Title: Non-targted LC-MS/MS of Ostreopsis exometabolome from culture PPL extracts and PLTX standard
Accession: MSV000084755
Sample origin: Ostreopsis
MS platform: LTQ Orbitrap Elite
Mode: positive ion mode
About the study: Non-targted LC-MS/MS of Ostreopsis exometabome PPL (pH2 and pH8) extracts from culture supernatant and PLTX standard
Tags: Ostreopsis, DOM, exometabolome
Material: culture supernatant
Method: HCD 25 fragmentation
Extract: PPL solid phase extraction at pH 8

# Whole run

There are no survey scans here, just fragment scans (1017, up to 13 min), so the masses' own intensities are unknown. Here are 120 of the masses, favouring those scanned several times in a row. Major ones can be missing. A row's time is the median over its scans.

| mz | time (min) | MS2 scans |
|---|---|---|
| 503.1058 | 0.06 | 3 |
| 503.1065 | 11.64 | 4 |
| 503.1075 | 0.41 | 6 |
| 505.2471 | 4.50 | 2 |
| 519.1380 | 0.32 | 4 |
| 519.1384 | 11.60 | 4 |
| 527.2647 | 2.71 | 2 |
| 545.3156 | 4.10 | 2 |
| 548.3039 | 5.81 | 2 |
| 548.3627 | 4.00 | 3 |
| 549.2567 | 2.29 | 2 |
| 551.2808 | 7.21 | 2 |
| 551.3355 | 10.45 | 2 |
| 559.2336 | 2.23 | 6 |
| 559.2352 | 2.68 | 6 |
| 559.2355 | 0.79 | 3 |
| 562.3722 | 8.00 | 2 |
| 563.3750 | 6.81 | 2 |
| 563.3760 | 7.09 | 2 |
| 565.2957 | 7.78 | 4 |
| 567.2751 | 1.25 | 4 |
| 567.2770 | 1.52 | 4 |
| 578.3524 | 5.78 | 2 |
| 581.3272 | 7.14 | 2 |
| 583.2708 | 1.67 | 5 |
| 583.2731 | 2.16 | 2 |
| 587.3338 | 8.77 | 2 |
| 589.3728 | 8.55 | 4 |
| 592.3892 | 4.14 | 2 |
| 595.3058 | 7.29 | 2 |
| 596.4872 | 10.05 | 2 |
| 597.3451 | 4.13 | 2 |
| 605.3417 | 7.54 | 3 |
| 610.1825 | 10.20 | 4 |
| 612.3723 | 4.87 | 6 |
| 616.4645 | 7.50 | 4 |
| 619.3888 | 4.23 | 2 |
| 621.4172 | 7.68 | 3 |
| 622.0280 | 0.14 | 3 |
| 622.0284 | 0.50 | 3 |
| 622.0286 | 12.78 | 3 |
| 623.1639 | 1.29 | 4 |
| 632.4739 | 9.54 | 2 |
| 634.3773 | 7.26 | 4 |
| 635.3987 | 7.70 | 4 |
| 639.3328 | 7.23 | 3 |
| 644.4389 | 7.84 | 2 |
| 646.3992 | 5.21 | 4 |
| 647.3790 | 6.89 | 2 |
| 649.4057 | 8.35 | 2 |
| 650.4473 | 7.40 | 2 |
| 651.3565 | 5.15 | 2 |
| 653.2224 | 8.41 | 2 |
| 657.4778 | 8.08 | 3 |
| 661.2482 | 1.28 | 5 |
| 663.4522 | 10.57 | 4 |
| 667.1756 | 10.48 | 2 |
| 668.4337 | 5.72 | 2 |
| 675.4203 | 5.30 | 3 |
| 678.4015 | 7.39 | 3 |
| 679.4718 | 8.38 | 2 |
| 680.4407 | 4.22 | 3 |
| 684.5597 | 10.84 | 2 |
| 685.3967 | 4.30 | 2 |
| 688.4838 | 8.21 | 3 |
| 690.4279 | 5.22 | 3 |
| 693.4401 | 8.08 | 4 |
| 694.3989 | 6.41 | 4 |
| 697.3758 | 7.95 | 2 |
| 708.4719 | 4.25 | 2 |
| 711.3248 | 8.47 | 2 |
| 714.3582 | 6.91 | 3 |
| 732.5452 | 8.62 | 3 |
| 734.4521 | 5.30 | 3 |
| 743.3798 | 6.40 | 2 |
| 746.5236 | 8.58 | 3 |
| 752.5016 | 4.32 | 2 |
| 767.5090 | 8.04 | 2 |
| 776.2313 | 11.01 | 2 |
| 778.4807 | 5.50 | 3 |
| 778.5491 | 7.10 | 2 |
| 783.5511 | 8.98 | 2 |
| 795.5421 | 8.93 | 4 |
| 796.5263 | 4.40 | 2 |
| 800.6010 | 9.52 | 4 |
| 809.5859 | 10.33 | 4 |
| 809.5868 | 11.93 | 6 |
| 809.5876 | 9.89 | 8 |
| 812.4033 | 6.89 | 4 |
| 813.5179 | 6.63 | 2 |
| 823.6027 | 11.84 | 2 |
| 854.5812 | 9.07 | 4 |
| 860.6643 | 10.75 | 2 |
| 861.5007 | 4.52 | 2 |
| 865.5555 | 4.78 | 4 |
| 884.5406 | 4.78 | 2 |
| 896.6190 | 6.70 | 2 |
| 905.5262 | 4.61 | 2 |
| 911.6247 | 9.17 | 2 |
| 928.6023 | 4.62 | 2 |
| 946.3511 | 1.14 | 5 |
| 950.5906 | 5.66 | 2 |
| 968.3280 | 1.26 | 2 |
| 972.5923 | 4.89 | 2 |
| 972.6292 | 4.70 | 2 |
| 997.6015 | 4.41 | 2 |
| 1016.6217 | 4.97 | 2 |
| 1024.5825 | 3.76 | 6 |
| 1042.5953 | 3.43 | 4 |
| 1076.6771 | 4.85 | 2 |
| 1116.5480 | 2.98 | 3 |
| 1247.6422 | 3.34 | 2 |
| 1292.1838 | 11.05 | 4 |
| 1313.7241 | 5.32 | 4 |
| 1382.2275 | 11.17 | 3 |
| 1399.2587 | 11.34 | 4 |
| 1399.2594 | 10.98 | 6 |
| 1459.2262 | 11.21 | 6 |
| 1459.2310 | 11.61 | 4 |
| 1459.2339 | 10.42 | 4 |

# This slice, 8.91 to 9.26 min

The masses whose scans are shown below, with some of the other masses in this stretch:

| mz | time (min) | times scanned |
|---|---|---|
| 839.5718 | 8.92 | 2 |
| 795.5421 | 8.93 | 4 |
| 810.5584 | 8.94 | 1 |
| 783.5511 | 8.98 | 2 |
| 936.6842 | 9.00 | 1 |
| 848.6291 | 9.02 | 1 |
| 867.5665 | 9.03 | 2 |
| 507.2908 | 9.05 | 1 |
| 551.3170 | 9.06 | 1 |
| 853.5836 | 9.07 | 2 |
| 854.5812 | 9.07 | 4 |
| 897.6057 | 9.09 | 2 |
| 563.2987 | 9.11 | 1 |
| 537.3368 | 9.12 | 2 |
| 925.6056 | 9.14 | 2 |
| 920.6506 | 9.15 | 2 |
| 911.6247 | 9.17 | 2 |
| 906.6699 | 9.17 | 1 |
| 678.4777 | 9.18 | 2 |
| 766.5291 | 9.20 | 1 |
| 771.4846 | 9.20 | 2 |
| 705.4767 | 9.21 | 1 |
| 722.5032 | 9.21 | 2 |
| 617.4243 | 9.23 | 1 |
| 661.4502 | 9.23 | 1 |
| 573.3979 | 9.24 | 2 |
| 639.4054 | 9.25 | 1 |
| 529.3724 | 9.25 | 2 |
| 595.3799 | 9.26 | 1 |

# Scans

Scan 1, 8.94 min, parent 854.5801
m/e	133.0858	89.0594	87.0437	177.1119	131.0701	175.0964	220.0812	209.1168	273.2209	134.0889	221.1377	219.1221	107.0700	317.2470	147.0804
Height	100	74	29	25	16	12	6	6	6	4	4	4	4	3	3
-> Tentatively CCCCCCCCCc1ccc(OCCOCCOCCOCCOCCOCCOCCOCCOCCOCCOCCOCCOCCOCCO)cc1 or a related isomer (C43H80O15, [M+NH4]+).
Structure candidates for C43H80O15 [M+NH4]+, most likely first:
33% CCCCCCCCCc1ccc(OCCOCCOCCOCCOCCOCCOCCOCCOCCOCCOCCOCCOCCOCCO)cc1
6% CCC(C)CCC(CC)c1ccc(OCCOCCOCCOCCOCCOCCOCCOCCOCCOCCOCCOCCOCCOCCO)cc1
4% CCCCCCC(C)(C)c1ccc(OCCOCCOCCOCCOCCOCCOCCOCCOCCOCCOCCOCCOCCOCCO)cc1
57% none of these
Peaks:
87.0437: C4H7O2+
89.0594: C4H9O2+
131.0701: C6H11O3+
175.0964: C8H15O4+
177.1119: C8H17O4+
209.1168: C12H17O3+
220.0812: C8H14NO6+
221.1377: C10H21O5+
273.2209: C19H29O+

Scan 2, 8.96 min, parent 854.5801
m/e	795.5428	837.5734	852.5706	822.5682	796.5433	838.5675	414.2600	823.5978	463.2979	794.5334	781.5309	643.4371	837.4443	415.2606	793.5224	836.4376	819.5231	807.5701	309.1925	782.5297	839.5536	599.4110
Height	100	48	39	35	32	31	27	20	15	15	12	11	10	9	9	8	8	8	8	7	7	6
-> Tentatively CCCCCCCCCc1ccc(OCCOCCOCCOCCOCCOCCOCCOCCOCCOCCOCCOCCOCCOCCO)cc1 or a related isomer (C43H80O15, [M+NH4]+). A better scan would help confirm this.
Structure candidates for C43H80O15 [M+NH4]+, most likely first:
27% CCCCCCCCCc1ccc(OCCOCCOCCOCCOCCOCCOCCOCCOCCOCCOCCOCCOCCOCCO)cc1
5% CCC(C)CCC(CC)c1ccc(OCCOCCOCCOCCOCCOCCOCCOCCOCCOCCOCCOCCOCCOCCO)cc1
3% CCCCCCC(C)(C)c1ccc(OCCOCCOCCOCCOCCOCCOCCOCCOCCOCCOCCOCCOCCOCCO)cc1
65% none of these
Peaks:
414.2600: C22H38O7+•
463.2979: C34H39O+
781.5309: C40H77O14+ (C3H7NO lost)
795.5428: C41H79O14+ (C2H5NO lost)

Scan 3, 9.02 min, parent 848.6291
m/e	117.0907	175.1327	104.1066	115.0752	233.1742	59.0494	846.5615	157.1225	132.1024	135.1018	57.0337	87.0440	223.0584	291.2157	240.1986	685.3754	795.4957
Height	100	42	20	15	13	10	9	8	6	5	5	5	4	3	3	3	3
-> Likely CC(O)COC(C)COC(C)COC(C)COC(C)COC(C)COC(C)COC(C)COC(C)COC(C)COC(C)COC(C)COC(C)COC(C)CO (C42H86O15, [M+NH4]+). Likely class: Organooxygen compounds.
Structure candidates for C42H86O15 [M+NH4]+, most likely first:
74% CC(O)COC(C)COC(C)COC(C)COC(C)COC(C)COC(C)COC(C)COC(C)COC(C)COC(C)COC(C)COC(C)COC(C)CO
26% none of these
Peaks:
57.0337: C3H5O+
59.0494: C3H7O+
87.0440: C4H7O2+
115.0752: C6H11O2+
117.0907: C6H13O2+
135.1018: C6H15O3+
157.1225: C9H17O2+
175.1327: C9H19O3+
233.1742: C12H25O4+

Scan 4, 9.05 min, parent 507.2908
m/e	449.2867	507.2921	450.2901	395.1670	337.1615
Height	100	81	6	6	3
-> [M+Na]+ of C26H44O8; best candidate, uncertain: CC(C)(C)CC(C)(C)c1ccc(OCCOCCOCCOCCOCCOCC(=O)O)cc1.
Structure candidates for C26H44O8 [M+Na]+, most likely first:
50% CC(C)(C)CC(C)(C)c1ccc(OCCOCCOCCOCCOCCOCC(=O)O)cc1
8% CCCCCC(C)(C)c1ccc(OCCOCCOCCOCCOCCOCC(=O)O)cc1
42% none of these
Peaks:
395.1670: C18H28NaO8+
507.2921: C26H44NaO8+ precursor

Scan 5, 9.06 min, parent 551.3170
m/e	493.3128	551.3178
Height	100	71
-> Ion C28H48NaO9+, likely [M+Na]+ of C28H48O9; structure open.
Structure candidates for C28H48O9 [M+Na]+, most likely first:
26% CCCCCCCCc1ccc(OCCOCCOCCOCCOCCOCCOCC(=O)O)cc1
14% CC(C)(C)CC(C)(C)c1ccc(OCCOCCOCCOCCOCCOCCOCC(=O)O)cc1 (in silico)
60% none of these

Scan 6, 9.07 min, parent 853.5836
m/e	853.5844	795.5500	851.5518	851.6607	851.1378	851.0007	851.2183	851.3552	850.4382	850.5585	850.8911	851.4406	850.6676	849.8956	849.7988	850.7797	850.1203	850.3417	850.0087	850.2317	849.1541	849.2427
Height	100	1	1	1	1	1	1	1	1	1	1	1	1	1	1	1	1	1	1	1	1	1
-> Elutes with scan 3, and together they fit one molecule, C42H86O15, as [M+NH4]+ there and [M+Na]+ here. So this ion is probably C42H86NaO15+.

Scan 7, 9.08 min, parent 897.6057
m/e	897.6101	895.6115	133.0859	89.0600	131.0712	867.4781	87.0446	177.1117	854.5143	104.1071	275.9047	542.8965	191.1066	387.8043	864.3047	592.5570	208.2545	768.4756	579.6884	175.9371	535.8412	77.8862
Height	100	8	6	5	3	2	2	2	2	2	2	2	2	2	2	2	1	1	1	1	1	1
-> Small ions: 104.1071 C5H14NO+, 89.0600 C4H9O2+, 87.0446 C4H7O2+. Possible markers: 104.1071 (choline), 89.0600 (polyethylene glycol unit).

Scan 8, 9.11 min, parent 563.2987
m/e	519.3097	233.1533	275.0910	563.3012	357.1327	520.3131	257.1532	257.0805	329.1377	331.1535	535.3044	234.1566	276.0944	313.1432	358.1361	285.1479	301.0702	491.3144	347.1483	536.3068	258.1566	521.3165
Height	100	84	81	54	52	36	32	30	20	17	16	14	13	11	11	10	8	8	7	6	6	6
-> Neutral losses: CO to 535.3044, CO2 to 519.3097. Ranked ion formulas (unconfirmed): C26H47N2O9S+, score 0.08.

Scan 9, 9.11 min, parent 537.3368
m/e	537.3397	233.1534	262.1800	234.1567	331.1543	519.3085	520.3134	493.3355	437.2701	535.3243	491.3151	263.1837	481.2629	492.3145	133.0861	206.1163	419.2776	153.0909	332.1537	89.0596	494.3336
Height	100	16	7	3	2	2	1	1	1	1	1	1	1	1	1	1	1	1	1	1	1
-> Ion C28H50NaO8+, likely [M+Na]+ of C28H50O8; structure open. Likely class: Benzene and substituted derivatives. A better scan would help confirm this.
Structure candidates for C28H50O8 [M+Na]+, most likely first:
43% CC(C)(C)CC(C)(C)c1ccc(OCCOCCOCCOCCOCCOCCOCCO)cc1
57% none of these
Peaks:
233.1534: C15H21O2+
537.3397: C28H50NaO8+ precursor

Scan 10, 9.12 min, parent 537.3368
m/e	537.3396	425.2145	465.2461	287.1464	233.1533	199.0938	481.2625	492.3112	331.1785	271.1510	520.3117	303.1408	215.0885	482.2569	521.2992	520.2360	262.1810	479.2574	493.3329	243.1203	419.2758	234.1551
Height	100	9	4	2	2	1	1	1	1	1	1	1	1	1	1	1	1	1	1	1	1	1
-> Ion C28H50NaO8+, likely [M+Na]+ of C28H50O8; structure open.
Structure candidates for C28H50O8 [M+Na]+, most likely first:
48% CC(C)(C)CC(C)(C)c1ccc(OCCOCCOCCOCCOCCOCCOCCO)cc1
52% none of these
Peaks:
199.0938: C8H16NaO4+
215.0885: C8H16NaO5+
233.1533: C15H21O2+
243.1203: C10H20NaO5+
271.1510: C12H24NaO5+
287.1464: C12H24NaO6+
303.1408: C12H24NaO7+
419.2758: C23H40NaO5+
425.2145: C20H34NaO8+
465.2461: C23H38NaO8+ (C5H12 lost)
537.3396: C28H50NaO8+ precursor

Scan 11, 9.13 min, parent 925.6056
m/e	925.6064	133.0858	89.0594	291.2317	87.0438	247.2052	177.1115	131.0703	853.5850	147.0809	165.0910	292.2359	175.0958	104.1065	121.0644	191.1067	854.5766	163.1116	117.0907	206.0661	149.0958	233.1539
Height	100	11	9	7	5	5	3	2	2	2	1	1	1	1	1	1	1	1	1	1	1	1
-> [M+H]+ of C47H88O17; best candidate, uncertain: CCCCCCCCCc1ccc(OCCOCCOCCOCCOCCOCCOCCOCCOCCOCCOCCOCCOCCOCCOCCOCCO)cc1.
Structure candidates for C47H88O17 [M+H]+, most likely first:
55% CCCCCCCCCc1ccc(OCCOCCOCCOCCOCCOCCOCCOCCOCCOCCOCCOCCOCCOCCOCCOCCO)cc1
45% none of these
Peaks:
87.0438: C4H7O2+
89.0594: C4H9O2+
117.0907: C6H13O2+
121.0644: C8H9O+
131.0703: C6H11O3+
147.0809: C10H11O+
149.0958: C10H13O+
163.1116: C11H15O+
165.0910: C10H13O2+
175.0958: C8H15O4+
177.1115: C8H17O4+
191.1067: C12H15O2+
233.1539: C15H21O2+
247.2052: C17H27O+
291.2317: C19H31O2+
853.5850: C44H85O15+ (C3H4O2 lost)
854.5766: C47H82O13+•
925.6064: C47H89O17+ precursor

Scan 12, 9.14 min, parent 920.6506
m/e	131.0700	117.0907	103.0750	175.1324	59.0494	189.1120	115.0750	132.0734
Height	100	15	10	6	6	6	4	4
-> Tentative composition C45H94NO17+.
Structure candidates for C45H90O17 [M+NH4]+, most likely first:
12% CC(O)COC(C)COC(C)COC(C)COC(C)COC(C)COC(C)COC(C)COC(C)COC(C)COC(C)COC(C)COC(C)COC(C)COC(C)C(=O)O (in silico)
5% CC(O)COC(C)COC(C)COC(C)COC(C)COC(C)COC(C)COC(C)COC(C)COC(C)COC(C)COC(C)COC(C)COC(C)COCCC(=O)O
83% none of these
Peaks:
59.0494: C3H7O+
103.0750: C5H11O2+
117.0907: C6H13O2+
131.0700: C6H11O3+
175.1324: C9H19O3+
189.1120: C9H17O4+

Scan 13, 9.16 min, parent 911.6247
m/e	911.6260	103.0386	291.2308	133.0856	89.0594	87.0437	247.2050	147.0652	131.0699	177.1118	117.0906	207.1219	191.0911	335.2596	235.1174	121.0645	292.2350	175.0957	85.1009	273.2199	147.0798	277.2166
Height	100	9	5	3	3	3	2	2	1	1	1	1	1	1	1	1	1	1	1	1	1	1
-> Small ions: 103.0386 C4H7O3+, 89.0594 C4H9O2+, 87.0437 C4H7O2+, 85.1009 C6H13+. Possible markers: 89.0594 (polyethylene glycol unit).

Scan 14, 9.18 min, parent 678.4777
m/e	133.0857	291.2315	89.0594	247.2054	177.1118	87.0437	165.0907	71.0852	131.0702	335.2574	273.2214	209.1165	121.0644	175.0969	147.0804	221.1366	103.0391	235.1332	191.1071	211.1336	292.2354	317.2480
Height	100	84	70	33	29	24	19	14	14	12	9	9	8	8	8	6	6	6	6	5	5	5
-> Tentatively CCCCCCCCCc1ccc(OCCOCCOCCOCCOCCOCCOCCOCCOCCOCCO)cc1 or a related isomer (C35H64O11, [M+NH4]+).
Structure candidates for C35H64O11 [M+NH4]+, most likely first:
17% CCCCCCCCCc1ccc(OCCOCCOCCOCCOCCOCCOCCOCCOCCOCCO)cc1
14% CCCCCCC(C)(C)c1ccc(OCCOCCOCCOCCOCCOCCOCCOCCOCCOCCO)cc1
6% CC(C)CC(C)CC(C)c1ccc(OCCOCCOCCOCCOCCOCCOCCOCCOCCOCCO)cc1
63% none of these
Peaks:
71.0852: C5H11+
87.0437: C4H7O2+
89.0594: C4H9O2+
103.0391: C4H7O3+
121.0644: C8H9O+
131.0702: C6H11O3+
147.0804: C10H11O+
165.0907: C10H13O2+
175.0969: C8H15O4+
177.1118: C8H17O4+
191.1071: C12H15O2+
209.1165: C12H17O3+
235.1332: C14H19O3+
247.2054: C17H27O+
273.2214: C19H29O+
291.2315: C19H31O2+
317.2480: C21H33O2+
335.2574: C21H35O3+

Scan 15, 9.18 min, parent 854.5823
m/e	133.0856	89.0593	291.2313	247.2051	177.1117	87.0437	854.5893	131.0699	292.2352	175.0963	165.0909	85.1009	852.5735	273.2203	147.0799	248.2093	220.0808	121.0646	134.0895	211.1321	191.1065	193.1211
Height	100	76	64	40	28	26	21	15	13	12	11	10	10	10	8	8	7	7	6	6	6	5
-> Tentatively CCCCCCCCCc1ccc(OCCOCCOCCOCCOCCOCCOCCOCCOCCOCCOCCOCCOCCOCCO)cc1 or a related isomer (C43H80O15, [M+NH4]+).
Structure candidates for C43H80O15 [M+NH4]+, most likely first:
41% CCCCCCCCCc1ccc(OCCOCCOCCOCCOCCOCCOCCOCCOCCOCCOCCOCCOCCOCCO)cc1
19% CCCCCCC(C)(C)c1ccc(OCCOCCOCCOCCOCCOCCOCCOCCOCCOCCOCCOCCOCCOCCO)cc1
40% none of these
Peaks:
85.1009: C6H13+
87.0437: C4H7O2+
89.0593: C4H9O2+
121.0646: C8H9O+
131.0699: C6H11O3+
147.0799: C10H11O+
165.0909: C10H13O2+
175.0963: C8H15O4+
177.1117: C8H17O4+
191.1065: C12H15O2+
193.1211: C12H17O2+
211.1321: C12H19O3+
220.0808: C8H14NO6+
247.2051: C17H27O+
273.2203: C19H29O+
291.2313: C19H31O2+
854.5893: C43H84NO15+ precursor

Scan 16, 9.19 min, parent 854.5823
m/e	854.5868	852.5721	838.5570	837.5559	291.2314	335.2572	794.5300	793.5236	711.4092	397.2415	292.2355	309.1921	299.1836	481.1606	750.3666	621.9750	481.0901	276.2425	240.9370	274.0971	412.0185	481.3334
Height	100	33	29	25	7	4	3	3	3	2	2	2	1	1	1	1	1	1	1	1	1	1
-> Tentative composition C43H84NO15+. A better scan would help confirm this.

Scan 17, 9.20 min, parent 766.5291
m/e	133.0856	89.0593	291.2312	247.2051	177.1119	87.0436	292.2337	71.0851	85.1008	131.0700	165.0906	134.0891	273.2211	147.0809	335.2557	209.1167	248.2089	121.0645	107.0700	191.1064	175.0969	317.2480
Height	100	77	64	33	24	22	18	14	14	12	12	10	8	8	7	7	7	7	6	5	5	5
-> Tentatively CCCCCCCCCc1ccc(OCCOCCOCCOCCOCCOCCOCCOCCOCCOCCOCCOCCO)cc1 or a related isomer (C39H72O13, [M+NH4]+).
Structure candidates for C39H72O13 [M+NH4]+, most likely first:
33% CCCCCCCCCc1ccc(OCCOCCOCCOCCOCCOCCOCCOCCOCCOCCOCCOCCO)cc1
4% CCCCCCC(C)(C)c1ccc(OCCOCCOCCOCCOCCOCCOCCOCCOCCOCCOCCOCCO)cc1
63% none of these
Peaks:
71.0851: C5H11+
85.1008: C6H13+
87.0436: C4H7O2+
89.0593: C4H9O2+
107.0700: C4H11O3+
121.0645: C8H9O+
131.0700: C6H11O3+
147.0809: C10H11O+
165.0906: C10H13O2+
175.0969: C8H15O4+
177.1119: C8H17O4+
191.1064: C12H15O2+
209.1167: C12H17O3+
247.2051: C17H27O+
273.2211: C19H29O+
291.2312: C19H31O2+
317.2480: C21H33O2+
335.2557: C21H35O3+

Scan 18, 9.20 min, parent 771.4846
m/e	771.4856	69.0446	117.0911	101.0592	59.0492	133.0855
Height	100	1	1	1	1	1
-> Comes out with scan 17, and the two masses fit one molecule, C39H72O13, as [M+NH4]+ there and [M+Na]+ here. So this ion is probably C39H72NaO13+.
Peaks:
59.0492: C3H7O+
101.0592: C5H9O2+
117.0911: C6H13O2+
771.4856: C39H72NaO13+ precursor

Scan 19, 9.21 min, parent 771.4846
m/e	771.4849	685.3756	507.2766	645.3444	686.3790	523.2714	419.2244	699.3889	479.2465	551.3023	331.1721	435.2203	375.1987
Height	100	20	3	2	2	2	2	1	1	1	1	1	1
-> Elutes with scan 17, and the two masses fit one molecule, C39H72O13, as [M+NH4]+ there and [M+Na]+ here. Tentatively CCCCCCCCCc1ccc(OCCOCCOCCOCCOCCOCCOCCOCCOCCOCCOCCOCCO)cc1 or a related isomer (C39H72O13, [M+Na]+). This ion alone may not settle the call.
Peaks:
331.1721: C14H28NaO7+
419.2244: C18H36NaO9+
551.3023: C24H48NaO12+
645.3444: C30H54NaO13+
685.3756: C33H58NaO13+ (C6H14 lost)
699.3889: C34H60NaO13+ (C5H12 lost)
771.4849: C39H72NaO13+ precursor

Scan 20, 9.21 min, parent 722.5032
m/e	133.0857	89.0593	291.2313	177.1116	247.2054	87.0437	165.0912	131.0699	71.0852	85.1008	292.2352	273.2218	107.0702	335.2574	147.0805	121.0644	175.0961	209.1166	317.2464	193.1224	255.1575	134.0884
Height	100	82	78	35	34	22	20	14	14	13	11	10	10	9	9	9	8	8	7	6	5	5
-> Tentatively CCCCCCCCCc1ccc(OCCOCCOCCOCCOCCOCCOCCOCCOCCOCCOCCO)cc1 or a related isomer (C37H68O12, [M+NH4]+).
Structure candidates for C37H68O12 [M+NH4]+, most likely first:
37% CCCCCCCCCc1ccc(OCCOCCOCCOCCOCCOCCOCCOCCOCCOCCOCCO)cc1
11% CCCCCCC(C)(C)c1ccc(OCCOCCOCCOCCOCCOCCOCCOCCOCCOCCOCCO)cc1
6% CCC(C)CCC(CC)c1ccc(OCCOCCOCCOCCOCCOCCOCCOCCOCCOCCOCCO)cc1
46% none of these
Peaks:
71.0852: C5H11+
85.1008: C6H13+
87.0437: C4H7O2+
89.0593: C4H9O2+
107.0702: C4H11O3+
121.0644: C8H9O+
131.0699: C6H11O3+
147.0805: C10H11O+
165.0912: C10H13O2+
175.0961: C8H15O4+
177.1116: C8H17O4+
193.1224: C12H17O2+
209.1166: C12H17O3+
247.2054: C17H27O+
255.1575: C14H23O4+
273.2218: C19H29O+
291.2313: C19H31O2+
317.2464: C21H33O2+
335.2574: C21H35O3+

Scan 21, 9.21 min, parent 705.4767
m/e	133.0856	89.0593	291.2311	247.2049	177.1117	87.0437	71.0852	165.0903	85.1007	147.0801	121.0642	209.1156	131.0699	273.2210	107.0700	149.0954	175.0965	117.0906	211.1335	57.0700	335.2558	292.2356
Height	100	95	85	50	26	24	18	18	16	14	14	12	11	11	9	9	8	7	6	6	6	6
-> Elutes with scan 20, and together they fit one molecule, C37H68O12, as [M+NH4]+ there and [M+H]+ here. Tentatively CCCCCCCCCc1ccc(OCCOCCOCCOCCOCCOCCOCCOCCOCCOCCOCCO)cc1 or a related isomer (C37H68O12, [M+H]+). Likely class: Phenol ethers.
Structure candidates for C37H68O12 [M+H]+, most likely first:
38% CCCCCCCCCc1ccc(OCCOCCOCCOCCOCCOCCOCCOCCOCCOCCOCCO)cc1
4% CCCCCCC(C)(C)c1ccc(OCCOCCOCCOCCOCCOCCOCCOCCOCCOCCOCCO)cc1
3% CCC(C)CCC(CC)c1ccc(OCCOCCOCCOCCOCCOCCOCCOCCOCCOCCOCCO)cc1
55% none of these
Peaks:
57.0700: C4H9+
71.0852: C5H11+
85.1007: C6H13+
87.0437: C4H7O2+
89.0593: C4H9O2+
107.0700: C4H11O3+
117.0906: C6H13O2+
121.0642: C8H9O+
131.0699: C6H11O3+
147.0801: C10H11O+
149.0954: C10H13O+
165.0903: C10H13O2+
175.0965: C8H15O4+
177.1117: C8H17O4+
211.1335: C12H19O3+
247.2049: C17H27O+
273.2210: C19H29O+
291.2311: C19H31O2+
335.2558: C21H35O3+

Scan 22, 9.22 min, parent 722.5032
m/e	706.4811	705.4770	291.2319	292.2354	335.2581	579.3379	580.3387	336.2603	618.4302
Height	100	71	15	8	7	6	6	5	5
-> Ion C37H72NO12+, likely [M+NH4]+ of C37H68O12; structure open.

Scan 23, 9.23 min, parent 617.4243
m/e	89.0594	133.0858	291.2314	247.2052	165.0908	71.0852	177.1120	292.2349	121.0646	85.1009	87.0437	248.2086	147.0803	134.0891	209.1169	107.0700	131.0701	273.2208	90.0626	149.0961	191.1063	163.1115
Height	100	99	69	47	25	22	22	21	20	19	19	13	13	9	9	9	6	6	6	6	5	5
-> Likely Nonoxynol-9, CCCCCCCCCc1ccc(OCCOCCOCCOCCOCCOCCOCCOCCOCCO)cc1 or a close isomer (C33H60O10, [M+H]+).
Structure candidates for C33H60O10 [M+H]+, most likely first:
38% Nonoxynol-9, CCCCCCCCCc1ccc(OCCOCCOCCOCCOCCOCCOCCOCCOCCO)cc1
13% CCC(C)CC(C)(CC)c1ccc(OCCOCCOCCOCCOCCOCCOCCOCCOCCO)cc1
9% CCC(C)CCC(CC)c1ccc(OCCOCCOCCOCCOCCOCCOCCOCCOCCO)cc1
6% CCCCCCC(C)(C)c1ccc(OCCOCCOCCOCCOCCOCCOCCOCCOCCO)cc1
34% none of these
Peaks:
71.0852: C5H11+
85.1009: C6H13+
87.0437: C4H7O2+
89.0594: C4H9O2+
107.0700: C4H11O3+
121.0646: C8H9O+
131.0701: C6H11O3+
147.0803: C10H11O+
149.0961: C10H13O+
163.1115: C11H15O+
165.0908: C10H13O2+
177.1120: C8H17O4+
191.1063: C12H15O2+
209.1169: C12H17O3+
247.2052: C17H27O+
273.2208: C19H29O+
291.2314: C19H31O2+

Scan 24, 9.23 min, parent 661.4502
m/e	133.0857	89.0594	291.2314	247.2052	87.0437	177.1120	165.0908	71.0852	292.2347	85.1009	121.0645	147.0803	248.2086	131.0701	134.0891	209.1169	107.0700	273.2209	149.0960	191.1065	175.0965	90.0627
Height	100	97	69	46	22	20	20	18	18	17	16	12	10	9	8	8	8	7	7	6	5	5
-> Appears at about the same time as scan 14, and the two masses fit one molecule, C35H64O11, as [M+NH4]+ there and [M+H]+ here. Tentatively CCCCCCCCCc1ccc(OCCOCCOCCOCCOCCOCCOCCOCCOCCOCCO)cc1 or a related isomer (C35H64O11, [M+H]+).
Structure candidates for C35H64O11 [M+H]+, most likely first:
24% CCCCCCCCCc1ccc(OCCOCCOCCOCCOCCOCCOCCOCCOCCOCCO)cc1
6% CCCCCCCCCc1ccccc1OCCOCCOCCOCCOCCOCCOCCOCCOCCOCCO
4% CCCCCCC(C)(C)c1ccc(OCCOCCOCCOCCOCCOCCOCCOCCOCCOCCO)cc1
66% none of these
Peaks:
71.0852: C5H11+
85.1009: C6H13+
87.0437: C4H7O2+
89.0594: C4H9O2+
107.0700: C4H11O3+
121.0645: C8H9O+
131.0701: C6H11O3+
147.0803: C10H11O+
149.0960: C10H13O+
165.0908: C10H13O2+
175.0965: C8H15O4+
177.1120: C8H17O4+
191.1065: C12H15O2+
209.1169: C12H17O3+
247.2052: C17H27O+
273.2209: C19H29O+
291.2314: C19H31O2+

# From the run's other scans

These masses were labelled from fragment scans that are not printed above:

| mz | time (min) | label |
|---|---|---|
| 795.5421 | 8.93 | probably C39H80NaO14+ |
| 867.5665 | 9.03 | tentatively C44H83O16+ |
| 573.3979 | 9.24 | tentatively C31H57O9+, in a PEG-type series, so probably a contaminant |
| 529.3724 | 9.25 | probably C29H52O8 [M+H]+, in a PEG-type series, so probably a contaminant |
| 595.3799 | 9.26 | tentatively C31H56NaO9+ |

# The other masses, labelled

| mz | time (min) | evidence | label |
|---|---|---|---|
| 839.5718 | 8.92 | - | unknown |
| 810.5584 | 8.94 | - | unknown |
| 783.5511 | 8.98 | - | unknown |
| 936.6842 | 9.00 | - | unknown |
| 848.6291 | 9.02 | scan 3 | likely CC(O)COC(C)COC(C)COC(C)COC(C)COC(C)COC(C)COC(C)COC(C)COC(C)COC(C)COC(C)COC(C)COC(C)CO, C42H86O15 [M+NH4]+, usually a lab contaminant |
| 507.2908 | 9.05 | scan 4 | tentatively CC(C)(C)CC(C)(C)c1ccc(OCCOCCOCCOCCOCCOCC(=O)O)cc1, C26H44O8 [M+Na]+, usually a lab contaminant |
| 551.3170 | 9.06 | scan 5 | probably C28H48O9 [M+Na]+ |
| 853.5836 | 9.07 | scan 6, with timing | probably [M+Na]+ of the molecule that gives 848.6291 (C42H86O15), usually a lab contaminant |
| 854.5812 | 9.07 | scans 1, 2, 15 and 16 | tentatively CCCCCCCCCc1ccc(OCCOCCOCCOCCOCCOCCOCCOCCOCCOCCOCCOCCOCCOCCO)cc1 or an isomer, C43H80O15 [M+NH4]+, usually a lab contaminant |
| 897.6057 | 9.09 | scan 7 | unknown |
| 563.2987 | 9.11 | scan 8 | unknown |
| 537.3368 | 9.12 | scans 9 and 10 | probably C28H50O8 [M+Na]+ |
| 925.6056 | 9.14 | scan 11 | tentatively CCCCCCCCCc1ccc(OCCOCCOCCOCCOCCOCCOCCOCCOCCOCCOCCOCCOCCOCCOCCOCCO)cc1, C47H88O17 [M+H]+, usually a lab contaminant |
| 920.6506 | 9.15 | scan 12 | tentatively C45H94NO17+ |
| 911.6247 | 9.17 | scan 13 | unknown |
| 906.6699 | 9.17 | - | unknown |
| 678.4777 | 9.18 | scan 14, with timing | probably [M+NH4]+ of the molecule that gives 661.4502 (C35H64O11), usually a lab contaminant |
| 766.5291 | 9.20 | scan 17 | tentatively CCCCCCCCCc1ccc(OCCOCCOCCOCCOCCOCCOCCOCCOCCOCCOCCOCCO)cc1 or an isomer, C39H72O13 [M+NH4]+, usually a lab contaminant |
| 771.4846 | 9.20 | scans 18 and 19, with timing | probably [M+Na]+ of the molecule that gives 766.5291 (C39H72O13), usually a lab contaminant |
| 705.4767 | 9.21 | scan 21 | tentatively CCCCCCCCCc1ccc(OCCOCCOCCOCCOCCOCCOCCOCCOCCOCCOCCO)cc1 or an isomer, C37H68O12 [M+H]+, usually a lab contaminant |
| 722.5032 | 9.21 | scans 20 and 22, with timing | probably [M+NH4]+ of the molecule that gives 705.4767 (C37H68O12), usually a lab contaminant |
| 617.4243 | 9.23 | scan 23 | likely Nonoxynol-9 or an isomer, C33H60O10 [M+H]+, usually a lab contaminant |
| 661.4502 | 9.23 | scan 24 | tentatively CCCCCCCCCc1ccc(OCCOCCOCCOCCOCCOCCOCCOCCOCCOCCO)cc1 or an isomer, C35H64O11 [M+H]+, usually a lab contaminant |
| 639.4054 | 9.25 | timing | probably [M+Na]+ of the molecule that gives 617.4243 (likely Nonoxynol-9 or an isomer), usually a lab contaminant |

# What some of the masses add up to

- At 9.02 min, 2 masses probably come from one molecule, likely CC(O)COC(C)COC(C)COC(C)COC(C)COC(C)COC(C)COC(C)COC(C)COC(C)COC(C)COC(C)COC(C)COC(C)CO (C42H86O15), usually a lab contaminant: 848.6291 [M+NH4]+ and 853.5836 [M+Na]+.
- At 9.20 min, 2 masses probably come from one molecule, tentatively CCCCCCCCCc1ccc(OCCOCCOCCOCCOCCOCCOCCOCCOCCOCCOCCOCCO)cc1 or an isomer (C39H72O13), usually a lab contaminant: 766.5291 [M+NH4]+ and 771.4846 [M+Na]+.
- At 9.21 min, 2 masses probably come from one molecule, tentatively CCCCCCCCCc1ccc(OCCOCCOCCOCCOCCOCCOCCOCCOCCOCCOCCO)cc1 or an isomer (C37H68O12), usually a lab contaminant: 705.4767 [M+H]+ and 722.5032 [M+NH4]+.
- At 9.23 min, 2 masses probably come from one molecule, likely Nonoxynol-9 or an isomer (C33H60O10), usually a lab contaminant: 617.4243 [M+H]+ and 639.4054 [M+Na]+.
- At 9.23 min, 2 masses probably come from one molecule, tentatively CCCCCCCCCc1ccc(OCCOCCOCCOCCOCCOCCOCCOCCOCCOCCO)cc1 or an isomer (C35H64O11), usually a lab contaminant: 661.4502 [M+H]+ and 678.4777 [M+NH4]+.